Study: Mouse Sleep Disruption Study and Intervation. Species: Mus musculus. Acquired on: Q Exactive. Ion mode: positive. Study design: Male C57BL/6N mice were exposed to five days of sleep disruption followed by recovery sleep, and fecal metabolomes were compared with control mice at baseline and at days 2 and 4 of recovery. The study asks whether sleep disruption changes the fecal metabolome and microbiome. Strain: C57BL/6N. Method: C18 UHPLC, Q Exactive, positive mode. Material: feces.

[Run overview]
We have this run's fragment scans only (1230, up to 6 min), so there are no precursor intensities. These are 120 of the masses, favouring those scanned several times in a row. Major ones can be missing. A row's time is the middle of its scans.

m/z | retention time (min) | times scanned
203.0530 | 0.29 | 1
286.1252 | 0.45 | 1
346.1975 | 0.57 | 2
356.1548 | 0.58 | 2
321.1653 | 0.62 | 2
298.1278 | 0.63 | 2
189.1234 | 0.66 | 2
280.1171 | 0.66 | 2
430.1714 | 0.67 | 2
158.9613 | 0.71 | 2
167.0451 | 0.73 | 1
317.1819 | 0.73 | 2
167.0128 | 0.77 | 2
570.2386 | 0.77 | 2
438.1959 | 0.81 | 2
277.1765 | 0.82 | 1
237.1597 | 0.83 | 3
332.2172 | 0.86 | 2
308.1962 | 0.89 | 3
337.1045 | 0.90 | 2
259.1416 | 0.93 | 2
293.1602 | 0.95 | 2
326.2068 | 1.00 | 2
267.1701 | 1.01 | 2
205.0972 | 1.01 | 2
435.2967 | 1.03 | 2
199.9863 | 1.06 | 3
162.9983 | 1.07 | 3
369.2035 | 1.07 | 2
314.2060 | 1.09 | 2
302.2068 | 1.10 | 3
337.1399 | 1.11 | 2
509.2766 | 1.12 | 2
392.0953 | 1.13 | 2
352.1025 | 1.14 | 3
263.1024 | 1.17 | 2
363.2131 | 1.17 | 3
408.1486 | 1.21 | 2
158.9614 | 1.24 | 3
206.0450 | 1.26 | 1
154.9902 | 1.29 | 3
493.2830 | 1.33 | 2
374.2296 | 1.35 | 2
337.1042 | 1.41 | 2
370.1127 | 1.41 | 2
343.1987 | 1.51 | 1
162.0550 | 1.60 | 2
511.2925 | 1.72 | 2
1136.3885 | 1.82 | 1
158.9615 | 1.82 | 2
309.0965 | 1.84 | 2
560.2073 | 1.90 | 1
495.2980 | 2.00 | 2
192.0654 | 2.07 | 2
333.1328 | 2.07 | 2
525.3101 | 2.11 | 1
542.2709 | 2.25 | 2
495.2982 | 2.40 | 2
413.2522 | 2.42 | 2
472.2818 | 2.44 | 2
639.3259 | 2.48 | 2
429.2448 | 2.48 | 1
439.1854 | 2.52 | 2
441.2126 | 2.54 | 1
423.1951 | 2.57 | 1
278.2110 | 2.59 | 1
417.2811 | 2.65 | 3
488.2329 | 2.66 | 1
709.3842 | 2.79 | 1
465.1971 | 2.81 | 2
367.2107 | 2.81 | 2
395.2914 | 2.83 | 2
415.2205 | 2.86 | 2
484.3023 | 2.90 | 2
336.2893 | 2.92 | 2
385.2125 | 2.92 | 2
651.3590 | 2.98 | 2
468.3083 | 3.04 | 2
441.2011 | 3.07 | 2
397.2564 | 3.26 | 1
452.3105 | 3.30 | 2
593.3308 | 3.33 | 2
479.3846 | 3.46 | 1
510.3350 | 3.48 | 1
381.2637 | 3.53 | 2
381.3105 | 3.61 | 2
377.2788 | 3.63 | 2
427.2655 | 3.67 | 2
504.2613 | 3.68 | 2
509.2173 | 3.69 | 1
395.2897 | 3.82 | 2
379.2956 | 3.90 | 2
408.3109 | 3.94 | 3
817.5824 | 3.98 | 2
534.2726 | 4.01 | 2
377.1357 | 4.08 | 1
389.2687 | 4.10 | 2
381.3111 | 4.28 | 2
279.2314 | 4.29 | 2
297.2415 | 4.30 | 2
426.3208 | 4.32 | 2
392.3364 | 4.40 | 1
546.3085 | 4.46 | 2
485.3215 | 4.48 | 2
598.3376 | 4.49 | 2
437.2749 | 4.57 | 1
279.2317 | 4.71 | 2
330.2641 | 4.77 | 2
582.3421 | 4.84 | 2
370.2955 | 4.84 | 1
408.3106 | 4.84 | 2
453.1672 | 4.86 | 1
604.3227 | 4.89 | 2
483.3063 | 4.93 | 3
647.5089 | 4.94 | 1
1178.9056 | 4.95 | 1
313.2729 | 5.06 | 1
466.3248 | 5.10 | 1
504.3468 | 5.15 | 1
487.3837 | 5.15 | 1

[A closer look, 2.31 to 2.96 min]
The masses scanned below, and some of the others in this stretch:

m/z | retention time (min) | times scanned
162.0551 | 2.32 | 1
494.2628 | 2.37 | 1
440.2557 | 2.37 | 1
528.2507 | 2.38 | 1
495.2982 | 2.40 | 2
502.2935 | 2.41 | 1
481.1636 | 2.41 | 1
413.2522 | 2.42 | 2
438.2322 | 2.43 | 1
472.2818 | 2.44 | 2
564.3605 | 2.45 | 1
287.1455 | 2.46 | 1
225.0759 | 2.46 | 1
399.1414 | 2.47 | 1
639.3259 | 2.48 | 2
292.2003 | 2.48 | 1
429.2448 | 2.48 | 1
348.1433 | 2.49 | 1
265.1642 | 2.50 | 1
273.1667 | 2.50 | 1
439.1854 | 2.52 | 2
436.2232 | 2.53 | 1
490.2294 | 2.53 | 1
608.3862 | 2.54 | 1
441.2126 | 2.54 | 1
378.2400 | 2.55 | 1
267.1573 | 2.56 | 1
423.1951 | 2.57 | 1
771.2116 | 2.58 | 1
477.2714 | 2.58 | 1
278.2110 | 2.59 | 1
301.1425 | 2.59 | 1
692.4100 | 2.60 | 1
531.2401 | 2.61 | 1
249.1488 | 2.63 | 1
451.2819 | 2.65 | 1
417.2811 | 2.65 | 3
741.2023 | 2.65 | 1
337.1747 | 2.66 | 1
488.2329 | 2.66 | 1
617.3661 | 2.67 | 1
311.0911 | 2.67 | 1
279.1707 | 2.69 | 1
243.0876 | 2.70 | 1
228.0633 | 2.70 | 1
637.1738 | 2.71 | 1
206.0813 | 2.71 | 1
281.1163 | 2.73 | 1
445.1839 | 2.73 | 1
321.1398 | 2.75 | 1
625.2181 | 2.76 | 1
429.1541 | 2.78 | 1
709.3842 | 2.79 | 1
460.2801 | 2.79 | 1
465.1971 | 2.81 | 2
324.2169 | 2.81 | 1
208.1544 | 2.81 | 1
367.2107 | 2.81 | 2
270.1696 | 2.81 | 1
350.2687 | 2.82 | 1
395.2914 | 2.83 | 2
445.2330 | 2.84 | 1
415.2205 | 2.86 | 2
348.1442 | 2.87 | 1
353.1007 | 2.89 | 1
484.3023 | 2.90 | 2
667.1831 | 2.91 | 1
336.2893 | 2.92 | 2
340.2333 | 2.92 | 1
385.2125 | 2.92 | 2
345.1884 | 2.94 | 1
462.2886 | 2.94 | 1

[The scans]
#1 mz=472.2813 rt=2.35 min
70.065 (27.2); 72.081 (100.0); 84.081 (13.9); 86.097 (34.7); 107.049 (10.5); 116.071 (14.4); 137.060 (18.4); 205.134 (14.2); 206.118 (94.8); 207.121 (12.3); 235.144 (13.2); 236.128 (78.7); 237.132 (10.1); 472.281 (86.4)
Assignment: C26H38N3O5+; most likely C26H37N3O5 as [M+H]+. No structure assigned. Class: Phenols.
Possible structures for C26H37N3O5 [M+H]+ (probability):
  12% COc1cc(CCC(=O)NCCCN(CCCCN)C(=O)CCc2ccc(O)cc2)ccc1O (in silico)
  5% COc1cc(CCC(=O)N(CCCCN)CCCNC(=O)CCc2ccc(O)cc2)ccc1O (in silico)
  83% other
Assigned peaks:
  m/z 70.065 C4H8N+
  m/z 72.081 C4H10N+
  m/z 84.081 C5H10N+
  m/z 86.097 C5H12N+
  m/z 107.049 C7H7O+
  m/z 116.071 C5H10NO2+
  m/z 137.060 C8H9O2+
  m/z 205.134 C12H17N2O+
  m/z 206.118 C12H16NO2+
  m/z 235.144 C13H19N2O2+
  m/z 236.128 C13H18NO3+
  m/z 472.281 C26H38N3O5+ precursor

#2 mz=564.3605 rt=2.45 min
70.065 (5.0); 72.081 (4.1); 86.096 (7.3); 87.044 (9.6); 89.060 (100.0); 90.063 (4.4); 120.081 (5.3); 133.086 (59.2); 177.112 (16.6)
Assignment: Ion formula C24H54NO13+; adduct and structure open. Class: Organooxygen compounds.
Assigned peaks:
  m/z 87.044 C4H7O2+
  m/z 89.060 C4H9O2+
  m/z 133.086 C6H13O3+
  m/z 177.112 C8H17O4+

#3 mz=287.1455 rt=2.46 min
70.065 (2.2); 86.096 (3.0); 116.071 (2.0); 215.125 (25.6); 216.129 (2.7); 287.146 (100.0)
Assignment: Low-mass fragments fit 86.096 C5H12N+, 70.065 C4H8N+.

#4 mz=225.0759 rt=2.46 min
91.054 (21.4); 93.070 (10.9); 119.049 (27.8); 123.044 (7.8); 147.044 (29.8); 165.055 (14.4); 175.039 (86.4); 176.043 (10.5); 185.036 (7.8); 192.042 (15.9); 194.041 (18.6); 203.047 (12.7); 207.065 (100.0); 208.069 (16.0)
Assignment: C11H12O5, [M+H]+: Sinapic acid or an isomer (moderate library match). COc1cc(C=CC(=O)O)cc(OC)c1O. Belongs to Phenylpropanoids and polyketides > Cinnamic acids and derivatives.
Assigned peaks:
  m/z 91.054 C7H7+
  m/z 93.070 C7H9+
  m/z 119.049 C8H7O+
  m/z 147.044 C9H7O2+
  m/z 165.055 C9H9O3+
  m/z 175.039 C10H7O3+
  m/z 192.042 C10H8O4+•
  m/z 207.065 C11H11O4+

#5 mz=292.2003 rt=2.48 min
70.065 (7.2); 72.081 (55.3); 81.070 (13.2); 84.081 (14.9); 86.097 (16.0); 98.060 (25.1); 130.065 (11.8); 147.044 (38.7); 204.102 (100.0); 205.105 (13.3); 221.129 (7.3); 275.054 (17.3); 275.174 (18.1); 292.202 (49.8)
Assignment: C16H26N3O2+; most likely C16H25N3O2 as [M+H]+. No structure assigned.
Possible structures for C16H25N3O2 [M+H]+ (probability):
  12% NCCCCNCCCNC(=O)C=Cc1ccc(O)cc1 (in silico)
  5% p-Coumaroyl spermidine, NCCCNCCCCNC(=O)C=Cc1ccc(O)cc1
  5% NCCCCNCCCNC(=O)C=Cc1cccc(O)c1 (in silico)
  5% NCCCNCCCCNC(=O)C=Cc1cccc(O)c1
  73% other
Assigned peaks:
  m/z 70.065 C4H8N+
  m/z 72.081 C4H10N+
  m/z 81.070 C6H9+
  m/z 84.081 C5H10N+
  m/z 86.097 C5H12N+
  m/z 98.060 C5H8NO+
  m/z 130.065 C9H8N+
  m/z 147.044 C9H7O2+
  m/z 204.102 C12H14NO2+
  m/z 221.129 C12H17N2O2+
  m/z 292.202 C16H26N3O2+ precursor

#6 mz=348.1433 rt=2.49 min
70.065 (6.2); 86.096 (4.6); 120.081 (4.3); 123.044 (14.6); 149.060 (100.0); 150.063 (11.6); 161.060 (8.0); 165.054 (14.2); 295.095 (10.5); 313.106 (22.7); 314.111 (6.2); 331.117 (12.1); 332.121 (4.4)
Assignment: C18H22NO6+; most likely C18H18O6 as [M+NH4]+. No structure assigned. Class: Furanoid lignans.
Assigned peaks:
  m/z 123.044 C7H7O2+
  m/z 149.060 C9H9O2+
  m/z 161.060 C10H9O2+
  m/z 165.054 C9H9O3+
  m/z 295.095 C18H15O4+
  m/z 313.106 C18H17O5+
  m/z 331.117 C18H19O6+

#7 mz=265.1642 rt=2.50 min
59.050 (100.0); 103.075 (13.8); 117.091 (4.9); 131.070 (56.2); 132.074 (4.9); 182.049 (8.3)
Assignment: C12H25O6+; most likely C12H24O6 as [M+H]+. No structure assigned.
Possible structures for C12H24O6 [M+H]+ (probability):
  16% CC(O)COC(C)COC(C)COC(C)C(=O)O (in silico)
  11% 2-[2-(2-hydroxypropoxy)propoxy]propyl 2-hydroxypropanoate, CC(O)COC(C)COC(C)COC(=O)C(C)O
  3% CC(CO)OCC(C)OCC(C)OCC(O)C=O
  70% other
Assigned peaks:
  m/z 59.050 C3H7O+
  m/z 103.075 C5H11O2+
  m/z 117.091 C6H13O2+
  m/z 131.070 C6H11O3+

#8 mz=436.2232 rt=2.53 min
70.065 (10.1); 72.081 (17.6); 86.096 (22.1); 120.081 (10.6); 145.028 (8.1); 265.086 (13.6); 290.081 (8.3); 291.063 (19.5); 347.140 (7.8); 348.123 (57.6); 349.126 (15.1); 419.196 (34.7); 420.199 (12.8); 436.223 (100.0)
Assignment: C25H30N3O4+; most likely C25H29N3O4 as [M+H]+. No structure assigned.
Possible structures for C25H29N3O4 [M+H]+ (probability):
  22% Cadabicine, O=C1C=Cc2ccc(O)c(c2)Oc2ccc(cc2)C=CC(=O)NCCCNCCCCN1
  6% O=C1C=Cc2ccc(cc2)Oc2cc(ccc2O)C=CC(=O)NCCCNCCCCN1 (in silico)
  72% other
Assigned peaks:
  m/z 70.065 C4H8N+
  m/z 72.081 C4H10N+
  m/z 86.096 C5H12N+
  m/z 120.081 C8H10N+
  m/z 145.028 C9H5O2+
  m/z 265.086 C17H13O3+
  m/z 290.081 C18H12NO3+
  m/z 291.063 C16H9N3O3+•
  m/z 347.140 C21H19N2O3+
  m/z 348.123 C21H18NO4+
  m/z 419.196 C25H27N2O4+
  m/z 436.223 C25H30N3O4+ precursor

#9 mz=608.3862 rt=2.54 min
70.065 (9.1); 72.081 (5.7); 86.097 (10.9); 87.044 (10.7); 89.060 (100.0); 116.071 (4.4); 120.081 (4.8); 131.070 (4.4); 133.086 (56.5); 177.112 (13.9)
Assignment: Ion formula C26H58NO14+; adduct and structure open. Class: Organooxygen compounds.
Assigned peaks:
  m/z 87.044 C4H7O2+
  m/z 89.060 C4H9O2+
  m/z 131.070 C6H11O3+
  m/z 133.086 C6H13O3+
  m/z 177.112 C8H17O4+

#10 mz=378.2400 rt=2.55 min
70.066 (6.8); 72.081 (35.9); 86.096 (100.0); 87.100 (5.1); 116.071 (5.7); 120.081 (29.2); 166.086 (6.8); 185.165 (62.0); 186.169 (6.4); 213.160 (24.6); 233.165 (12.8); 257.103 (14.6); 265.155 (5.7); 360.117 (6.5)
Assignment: C20H32N3O4+; most likely C20H31N3O4 as [M+H]+. No structure assigned. Class: Polypeptides.
Possible structures for C20H31N3O4 [M+H]+ (probability):
  44% Ile-Val-Phe, CCC(C)C(N)C(=O)NC(C(=O)NC(Cc1ccccc1)C(=O)O)C(C)C
  4% Leu-Val-Phe, CC(C)CC(N)C(=O)NC(C(=O)NC(Cc1ccccc1)C(=O)O)C(C)C
  3% Val-Ile-Phe, CCC(C)C(NC(=O)C(N)C(C)C)C(=O)NC(Cc1ccccc1)C(=O)O
  49% other
Assigned peaks:
  m/z 70.066 C4H8N+
  m/z 72.081 C4H10N+
  m/z 86.096 C5H12N+
  m/z 116.071 C5H10NO2+
  m/z 120.081 C8H10N+
  m/z 166.086 C9H12NO2+
  m/z 185.165 C10H21N2O+
  m/z 213.160 C11H21N2O2+
  m/z 233.165 C14H21N2O+
  m/z 265.155 C14H21N2O3+

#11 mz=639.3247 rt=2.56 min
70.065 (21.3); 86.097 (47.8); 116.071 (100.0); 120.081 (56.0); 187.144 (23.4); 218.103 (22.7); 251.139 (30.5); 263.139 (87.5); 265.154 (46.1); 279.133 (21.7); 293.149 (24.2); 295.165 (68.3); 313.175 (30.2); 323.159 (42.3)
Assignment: C30H47N4O11+; most likely C30H46N4O11 as [M+H]+. No structure assigned. Class: Carboxylic acids and derivatives.
Possible structures for C30H46N4O11 [M+H]+ (probability):
  7% CC(C)CC(NC(=O)C(NCC(=O)C(O)C(O)C(O)CO)C(C)O)C(=O)NC(Cc1ccccc1)C(=O)N1CCCC1C(=O)O (in silico)
  7% CCC(C)C(NC(=O)C(NCC(=O)C(O)C(O)C(O)CO)C(C)O)C(=O)NC(Cc1ccccc1)C(=O)N1CCCC1C(=O)O (in silico)
  86% other
Assigned peaks:
  m/z 70.065 C4H8N+
  m/z 86.097 C5H12N+
  m/z 116.071 C5H10NO2+
  m/z 120.081 C8H10N+
  m/z 187.144 C9H19N2O2+
  m/z 218.103 C9H16NO5+
  m/z 251.139 C13H19N2O3+
  m/z 263.139 C14H19N2O3+
  m/z 265.154 C14H21N2O3+
  m/z 293.149 C15H21N2O4+
  m/z 295.165 C15H23N2O4+
  m/z 313.175 C15H25N2O5+
  m/z 323.159 C16H23N2O5+

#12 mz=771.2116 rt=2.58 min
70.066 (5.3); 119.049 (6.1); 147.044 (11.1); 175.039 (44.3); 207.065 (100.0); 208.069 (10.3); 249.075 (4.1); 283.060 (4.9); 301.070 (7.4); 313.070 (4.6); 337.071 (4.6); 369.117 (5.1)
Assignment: Ion formula C37H39O18+; adduct and structure open. Class: Flavonoids.
Assigned peaks:
  m/z 119.049 C8H7O+
  m/z 147.044 C9H7O2+
  m/z 175.039 C10H7O3+
  m/z 207.065 C11H11O4+
  m/z 249.075 C13H13O5+
  m/z 283.060 C16H11O5+
  m/z 301.070 C16H13O6+
  m/z 313.070 C17H13O6+
  m/z 337.071 C19H13O6+
  m/z 369.117 C17H21O9+

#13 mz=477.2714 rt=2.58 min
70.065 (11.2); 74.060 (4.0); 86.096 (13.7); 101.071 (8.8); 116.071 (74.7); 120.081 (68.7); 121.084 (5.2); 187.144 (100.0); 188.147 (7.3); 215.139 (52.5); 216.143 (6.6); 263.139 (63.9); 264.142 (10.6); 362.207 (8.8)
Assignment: C24H37N4O6+; most likely C24H36N4O6 as [M+H]+. No structure assigned. Class: Polypeptides.
Possible structures for C24H36N4O6 [M+H]+ (probability):
  19% CCC(C)C(NC(=O)C(N)C(C)O)C(=O)NC(Cc1ccccc1)C(=O)N1CCCC1C(=O)O (in silico)
  3% CC(C)CC(NC(=O)C(N)C(C)O)C(=O)NC(Cc1ccccc1)C(=O)N1CCCC1C(=O)O (in silico)
  78% other
Assigned peaks:
  m/z 70.065 C4H8N+
  m/z 74.060 C3H8NO+
  m/z 86.096 C5H12N+
  m/z 101.071 C4H9N2O+
  m/z 116.071 C5H10NO2+
  m/z 120.081 C8H10N+
  m/z 187.144 C9H19N2O2+
  m/z 215.139 C10H19N2O3+
  m/z 263.139 C14H19N2O3+
  m/z 362.207 C19H28N3O4+

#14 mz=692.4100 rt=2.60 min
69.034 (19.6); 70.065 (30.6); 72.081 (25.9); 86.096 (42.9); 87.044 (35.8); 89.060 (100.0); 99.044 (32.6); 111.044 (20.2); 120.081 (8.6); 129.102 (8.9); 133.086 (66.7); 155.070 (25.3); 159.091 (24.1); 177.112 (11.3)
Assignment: Ion formula C30H62NO16+; adduct and structure open.
Assigned peaks:
  m/z 69.034 C4H5O+
  m/z 87.044 C4H7O2+
  m/z 89.060 C4H9O2+
  m/z 99.044 C5H7O2+
  m/z 111.044 C6H7O2+
  m/z 133.086 C6H13O3+
  m/z 155.070 C8H11O3+
  m/z 177.112 C8H17O4+

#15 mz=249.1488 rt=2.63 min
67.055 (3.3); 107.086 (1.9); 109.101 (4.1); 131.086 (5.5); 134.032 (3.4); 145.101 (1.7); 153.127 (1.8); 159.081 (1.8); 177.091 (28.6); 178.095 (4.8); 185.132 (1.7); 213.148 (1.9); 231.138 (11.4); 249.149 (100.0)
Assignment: Ion formula C15H21O3+; adduct and structure open.
Assigned peaks:
  m/z 67.055 C5H7+
  m/z 107.086 C8H11+
  m/z 109.101 C8H13+
  m/z 131.086 C10H11+
  m/z 145.101 C11H13+
  m/z 153.127 C10H17O+
  m/z 159.081 C11H11O+
  m/z 177.091 C11H13O2+
  m/z 185.132 C14H17+
  m/z 231.138 C15H19O2+
  m/z 249.149 C15H21O3+ precursor

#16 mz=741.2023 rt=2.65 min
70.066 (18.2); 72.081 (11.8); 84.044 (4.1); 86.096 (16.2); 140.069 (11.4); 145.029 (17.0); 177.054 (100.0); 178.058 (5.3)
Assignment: Low-mass fragments fit 86.096 C5H12N+, 72.081 C4H10N+, 70.066 C4H8N+.

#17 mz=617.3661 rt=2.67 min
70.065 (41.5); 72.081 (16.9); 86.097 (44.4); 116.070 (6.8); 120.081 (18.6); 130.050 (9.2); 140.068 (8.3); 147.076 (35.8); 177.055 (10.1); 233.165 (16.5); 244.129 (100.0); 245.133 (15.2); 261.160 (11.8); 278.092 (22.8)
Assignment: Ion formula C31H49N6O7+; adduct and structure open. Class: Polypeptides.
Assigned peaks:
  m/z 70.065 C4H8N+
  m/z 72.081 C4H10N+
  m/z 86.097 C5H12N+
  m/z 116.070 C5H10NO2+
  m/z 120.081 C8H10N+
  m/z 130.050 C5H8NO3+
  m/z 147.076 C5H11N2O3+
  m/z 177.055 C10H9O3+
  m/z 233.165 C14H21N2O+
  m/z 244.129 C10H18N3O4+
  m/z 261.160 C15H21N2O2+
  m/z 278.092 C16H12N3O2+

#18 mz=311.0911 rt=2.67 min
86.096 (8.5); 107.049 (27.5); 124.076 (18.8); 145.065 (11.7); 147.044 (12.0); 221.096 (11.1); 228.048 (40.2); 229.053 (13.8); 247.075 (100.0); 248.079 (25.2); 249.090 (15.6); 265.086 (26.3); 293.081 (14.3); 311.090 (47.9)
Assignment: Ion formula C18H15O5+; adduct and structure open.
Assigned peaks:
  m/z 107.049 C7H7O+
  m/z 145.065 C10H9O+
  m/z 147.044 C9H7O2+
  m/z 221.096 C16H13O+
  m/z 247.075 C17H11O2+
  m/z 249.090 C17H13O2+
  m/z 265.086 C17H13O3+
  m/z 293.081 C18H13O4+
  m/z 311.090 C18H15O5+ precursor

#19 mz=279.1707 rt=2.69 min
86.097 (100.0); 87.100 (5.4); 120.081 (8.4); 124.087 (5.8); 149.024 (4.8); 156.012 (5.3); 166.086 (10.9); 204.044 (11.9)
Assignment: C15H23N2O3+; most likely C15H22N2O3 as [M+H]+. No structure assigned. Class: Carboxylic acids and derivatives.
Possible structures for C15H22N2O3 [M+H]+ (probability):
  16% H-Ile-Phe, CCC(C)C(N)C(=O)NC(Cc1ccccc1)C(=O)O
  12% H-Leu-Phe-OH, CC(C)CC(N)C(=O)NC(Cc1ccccc1)C(=O)O
  72% other
Assigned peaks:
  m/z 86.097 C5H12N+
  m/z 120.081 C8H10N+
  m/z 149.024 C8H5O3+
  m/z 166.086 C9H12NO2+

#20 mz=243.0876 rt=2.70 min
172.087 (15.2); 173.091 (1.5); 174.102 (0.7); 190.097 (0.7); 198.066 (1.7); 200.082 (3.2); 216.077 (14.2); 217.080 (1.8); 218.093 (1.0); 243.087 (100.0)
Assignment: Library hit: lumichrome; C12H10N4O2; [M+H]+; Cc1cc2nc3[nH]c(=O)[nH]c(=O)c3nc2cc1C. (Organoheterocyclic compounds > Pteridines and derivatives).
Assigned peaks:
  m/z 172.087 C10H10N3+
  m/z 198.066 C11H8N3O+
  m/z 200.082 C11H10N3O+
  m/z 216.077 C11H10N3O2+
  m/z 243.087 C12H11N4O2+ precursor

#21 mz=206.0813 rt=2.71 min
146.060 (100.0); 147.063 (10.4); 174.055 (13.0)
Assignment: C11H12NO3+; most likely C11H11NO3 as [M+H]+. No structure assigned.
Possible structures for C11H11NO3 [M+H]+ (probability):
  40% Methyl oxindole-3-acetate, COC(=O)CC1C(=O)Nc2ccccc21
  60% other
Assigned peaks:
  m/z 146.060 C9H8NO+
  m/z 174.055 C10H8NO2+

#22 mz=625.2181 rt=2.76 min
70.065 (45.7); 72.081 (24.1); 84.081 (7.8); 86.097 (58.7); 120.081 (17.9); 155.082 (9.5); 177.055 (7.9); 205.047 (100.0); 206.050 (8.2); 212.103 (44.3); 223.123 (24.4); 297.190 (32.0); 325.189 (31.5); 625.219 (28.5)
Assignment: Low-mass fragments fit 155.082 C7H11N2O2+, 120.081 C8H10N+, 86.097 C5H12N+, 84.081 C5H10N+, 72.081 C4H10N+, 70.065 C4H8N+.

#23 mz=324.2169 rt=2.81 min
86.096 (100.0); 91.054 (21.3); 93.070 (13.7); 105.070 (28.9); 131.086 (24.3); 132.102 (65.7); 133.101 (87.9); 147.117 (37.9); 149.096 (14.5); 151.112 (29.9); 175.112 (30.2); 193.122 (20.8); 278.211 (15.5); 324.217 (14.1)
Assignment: [M+H]+ of C18H29NO4: JA-L-Ile, CCC=CCC1C(=O)CCC1CC(=O)NC(C(=O)O)C(C)CC, or an isomer much like it. Class: Carboxylic acids and derivatives.
Assigned peaks:
  m/z 86.096 C5H12N+
  m/z 91.054 C7H7+
  m/z 93.070 C7H9+
  m/z 105.070 C8H9+
  m/z 131.086 C10H11+
  m/z 132.102 C6H14NO2+
  m/z 133.101 C10H13+
  m/z 147.117 C11H15+
  m/z 149.096 C10H13O+
  m/z 151.112 C10H15O+
  m/z 175.112 C12H15O+
  m/z 193.122 C12H17O2+
  m/z 278.211 C17H28NO2+
  m/z 324.217 C18H30NO4+ precursor

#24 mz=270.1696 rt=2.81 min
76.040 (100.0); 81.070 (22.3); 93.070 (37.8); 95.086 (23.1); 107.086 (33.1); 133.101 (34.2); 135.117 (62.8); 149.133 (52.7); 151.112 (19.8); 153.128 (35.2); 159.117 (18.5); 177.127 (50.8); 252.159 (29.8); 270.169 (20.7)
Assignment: C14H24NO4+; most likely C14H23NO4 as [M+H]+. No structure assigned. Class: Carboxylic acids and derivatives.
Possible structures for C14H23NO4 [M+H]+ (probability):
  12% CCCCCC1C(=O)CCC1CC(=O)NCC(=O)O (in silico)
  88% other
Assigned peaks:
  m/z 76.040 C2H6NO2+
  m/z 81.070 C6H9+
  m/z 93.070 C7H9+
  m/z 95.086 C7H11+
  m/z 107.086 C8H11+
  m/z 133.101 C10H13+
  m/z 135.117 C10H15+
  m/z 149.133 C11H17+
  m/z 151.112 C10H15O+
  m/z 153.128 C10H17O+
  m/z 159.117 C12H15+
  m/z 177.127 C12H17O+
  m/z 252.159 C14H22NO3+
  m/z 270.169 C14H24NO4+ precursor

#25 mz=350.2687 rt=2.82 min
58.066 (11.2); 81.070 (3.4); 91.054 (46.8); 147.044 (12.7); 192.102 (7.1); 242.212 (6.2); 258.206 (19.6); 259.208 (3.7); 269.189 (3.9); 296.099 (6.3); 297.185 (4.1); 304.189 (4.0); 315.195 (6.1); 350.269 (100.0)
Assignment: Ion formula C21H36NO3+; adduct and structure open.
Assigned peaks:
  m/z 58.066 C3H8N+
  m/z 81.070 C6H9+
  m/z 91.054 C7H7+
  m/z 147.044 C9H7O2+
  m/z 192.102 C11H14NO2+
  m/z 242.212 C14H28NO2+
  m/z 258.206 C14H28NO3+
  m/z 269.189 C19H25O+
  m/z 350.269 C21H36NO3+ precursor

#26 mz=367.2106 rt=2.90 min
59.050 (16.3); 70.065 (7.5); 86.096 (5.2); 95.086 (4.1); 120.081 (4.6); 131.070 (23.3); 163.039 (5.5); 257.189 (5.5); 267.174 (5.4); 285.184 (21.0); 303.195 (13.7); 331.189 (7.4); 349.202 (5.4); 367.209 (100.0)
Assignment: Precursor loses 2 H2O to 331.189, CH2O2 + H2O to 303.195. Low-mass fragments fit 131.070 C6H11O3+, 120.081 C8H10N+, 95.086 C7H11+, 86.096 C5H12N+, 70.065 C4H8N+, 59.050 C3H7O+.

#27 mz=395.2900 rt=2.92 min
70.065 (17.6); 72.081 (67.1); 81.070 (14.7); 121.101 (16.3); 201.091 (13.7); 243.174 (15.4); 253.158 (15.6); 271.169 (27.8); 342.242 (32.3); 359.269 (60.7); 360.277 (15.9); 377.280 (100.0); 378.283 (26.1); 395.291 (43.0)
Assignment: C22H39N2O4+; most likely C22H38N2O4 as [M+H]+. No structure assigned.
Assigned peaks:
  m/z 70.065 C4H8N+
  m/z 72.081 C4H10N+
  m/z 81.070 C6H9+
  m/z 121.101 C9H13+
  m/z 201.091 C13H13O2+
  m/z 342.242 C22H32NO2+
  m/z 359.269 C22H35N2O2+
  m/z 360.277 C22H36N2O2+•
  m/z 377.280 C22H37N2O3+
  m/z 395.291 C22H39N2O4+ precursor

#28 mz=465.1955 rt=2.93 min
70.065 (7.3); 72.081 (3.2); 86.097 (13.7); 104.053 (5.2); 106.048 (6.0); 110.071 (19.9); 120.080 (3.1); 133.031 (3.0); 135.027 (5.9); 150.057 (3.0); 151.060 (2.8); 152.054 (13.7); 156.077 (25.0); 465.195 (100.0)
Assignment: Low-mass fragments fit 120.080 C8H10N+, 110.071 C5H8N3+, 86.097 C5H12N+, 72.081 C4H10N+, 70.065 C4H8N+.

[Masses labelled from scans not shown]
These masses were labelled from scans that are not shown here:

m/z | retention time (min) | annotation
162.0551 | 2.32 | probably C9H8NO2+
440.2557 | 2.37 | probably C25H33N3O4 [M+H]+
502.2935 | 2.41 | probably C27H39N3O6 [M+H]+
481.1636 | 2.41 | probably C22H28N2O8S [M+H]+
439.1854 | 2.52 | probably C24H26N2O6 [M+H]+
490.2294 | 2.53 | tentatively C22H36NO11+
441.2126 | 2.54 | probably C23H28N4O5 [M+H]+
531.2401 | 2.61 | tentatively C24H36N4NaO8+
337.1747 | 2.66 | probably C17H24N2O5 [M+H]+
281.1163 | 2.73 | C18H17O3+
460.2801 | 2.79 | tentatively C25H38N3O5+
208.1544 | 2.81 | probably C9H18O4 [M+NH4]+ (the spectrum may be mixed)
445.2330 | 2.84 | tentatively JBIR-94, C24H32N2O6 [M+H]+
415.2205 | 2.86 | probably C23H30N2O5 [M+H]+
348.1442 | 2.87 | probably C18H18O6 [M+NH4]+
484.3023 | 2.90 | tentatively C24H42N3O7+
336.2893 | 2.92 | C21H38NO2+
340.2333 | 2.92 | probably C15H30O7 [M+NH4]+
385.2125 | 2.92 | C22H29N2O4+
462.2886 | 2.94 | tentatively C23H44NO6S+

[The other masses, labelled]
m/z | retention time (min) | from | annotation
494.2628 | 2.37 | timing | probably [M+Na]+ of the molecule that gives 472.2818 (C26H37N3O5)
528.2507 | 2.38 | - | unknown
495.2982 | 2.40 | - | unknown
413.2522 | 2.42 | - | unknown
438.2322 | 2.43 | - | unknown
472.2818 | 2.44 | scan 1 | probably C26H37N3O5 [M+H]+
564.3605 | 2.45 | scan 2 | C24H54NO13+
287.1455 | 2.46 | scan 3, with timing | probably [M+Na]+ of the molecule that gives 265.1642 (C12H24O6)
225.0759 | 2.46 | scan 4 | tentatively Sinapic acid or an isomer, C11H12O5 [M+H]+
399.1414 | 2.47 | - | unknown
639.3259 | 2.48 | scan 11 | probably C30H46N4O11 [M+H]+
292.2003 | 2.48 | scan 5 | probably C16H25N3O2 [M+H]+
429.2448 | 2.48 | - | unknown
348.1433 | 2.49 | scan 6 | probably C18H18O6 [M+NH4]+
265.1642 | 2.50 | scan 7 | probably C12H24O6 [M+H]+
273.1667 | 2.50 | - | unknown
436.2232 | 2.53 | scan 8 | probably C25H29N3O4 [M+H]+
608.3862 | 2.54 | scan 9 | C26H58NO14+
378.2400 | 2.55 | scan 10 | probably C20H31N3O4 [M+H]+
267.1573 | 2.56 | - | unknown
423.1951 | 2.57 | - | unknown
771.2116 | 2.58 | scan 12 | C37H39O18+
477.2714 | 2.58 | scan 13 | probably C24H36N4O6 [M+H]+
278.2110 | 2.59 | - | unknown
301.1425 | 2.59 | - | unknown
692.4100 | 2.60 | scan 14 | C30H62NO16+
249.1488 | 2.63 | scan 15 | C15H21O3+
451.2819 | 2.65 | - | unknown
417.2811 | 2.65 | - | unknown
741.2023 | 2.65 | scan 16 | unknown
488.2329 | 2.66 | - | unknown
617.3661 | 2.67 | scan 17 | C31H49N6O7+
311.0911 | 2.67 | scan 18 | C18H15O5+
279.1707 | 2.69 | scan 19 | probably C15H22N2O3 [M+H]+
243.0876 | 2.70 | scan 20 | putatively lumichrome, C12H10N4O2 [M+H]+
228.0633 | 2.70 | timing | probably [M+Na]+ of the molecule that gives 206.0813 (C11H11NO3)
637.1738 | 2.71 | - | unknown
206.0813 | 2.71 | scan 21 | probably C11H11NO3 [M+H]+
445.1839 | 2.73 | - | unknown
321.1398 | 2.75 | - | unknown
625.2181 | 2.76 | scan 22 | unknown
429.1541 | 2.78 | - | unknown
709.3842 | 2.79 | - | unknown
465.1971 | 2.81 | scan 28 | unknown
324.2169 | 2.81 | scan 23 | JA-L-Ile or an isomer, C18H29NO4 [M+H]+
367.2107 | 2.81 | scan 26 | unknown
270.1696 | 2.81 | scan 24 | probably C14H23NO4 [M+H]+
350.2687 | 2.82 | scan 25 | C21H36NO3+
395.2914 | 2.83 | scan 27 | probably C22H38N2O4 [M+H]+
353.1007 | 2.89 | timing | probably [M+Na]+ of the molecule that gives 348.1442 (C18H18O6)
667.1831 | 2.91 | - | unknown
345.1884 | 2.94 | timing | probably [M+Na]+ of the molecule that gives 340.2333 (C15H30O7)

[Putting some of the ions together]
- At 2.44 min, 2 masses probably come from one molecule, C26H37N3O5: 472.2818 [M+H]+ and 494.2628 [M+Na]+.
- At 2.50 min, 2 masses probably come from one molecule, C12H24O6: 265.1642 [M+H]+ and 287.1455 [M+Na]+.
- At 2.71 min, 2 masses probably come from one molecule, C11H11NO3: 206.0813 [M+H]+ and 228.0633 [M+Na]+.
- At 2.87 min, 2 masses probably come from one molecule, C18H18O6: 348.1442 [M+NH4]+ and 353.1007 [M+Na]+.
- At 2.92 min, 2 masses probably come from one molecule, C15H30O7: 340.2333 [M+NH4]+ and 345.1884 [M+Na]+.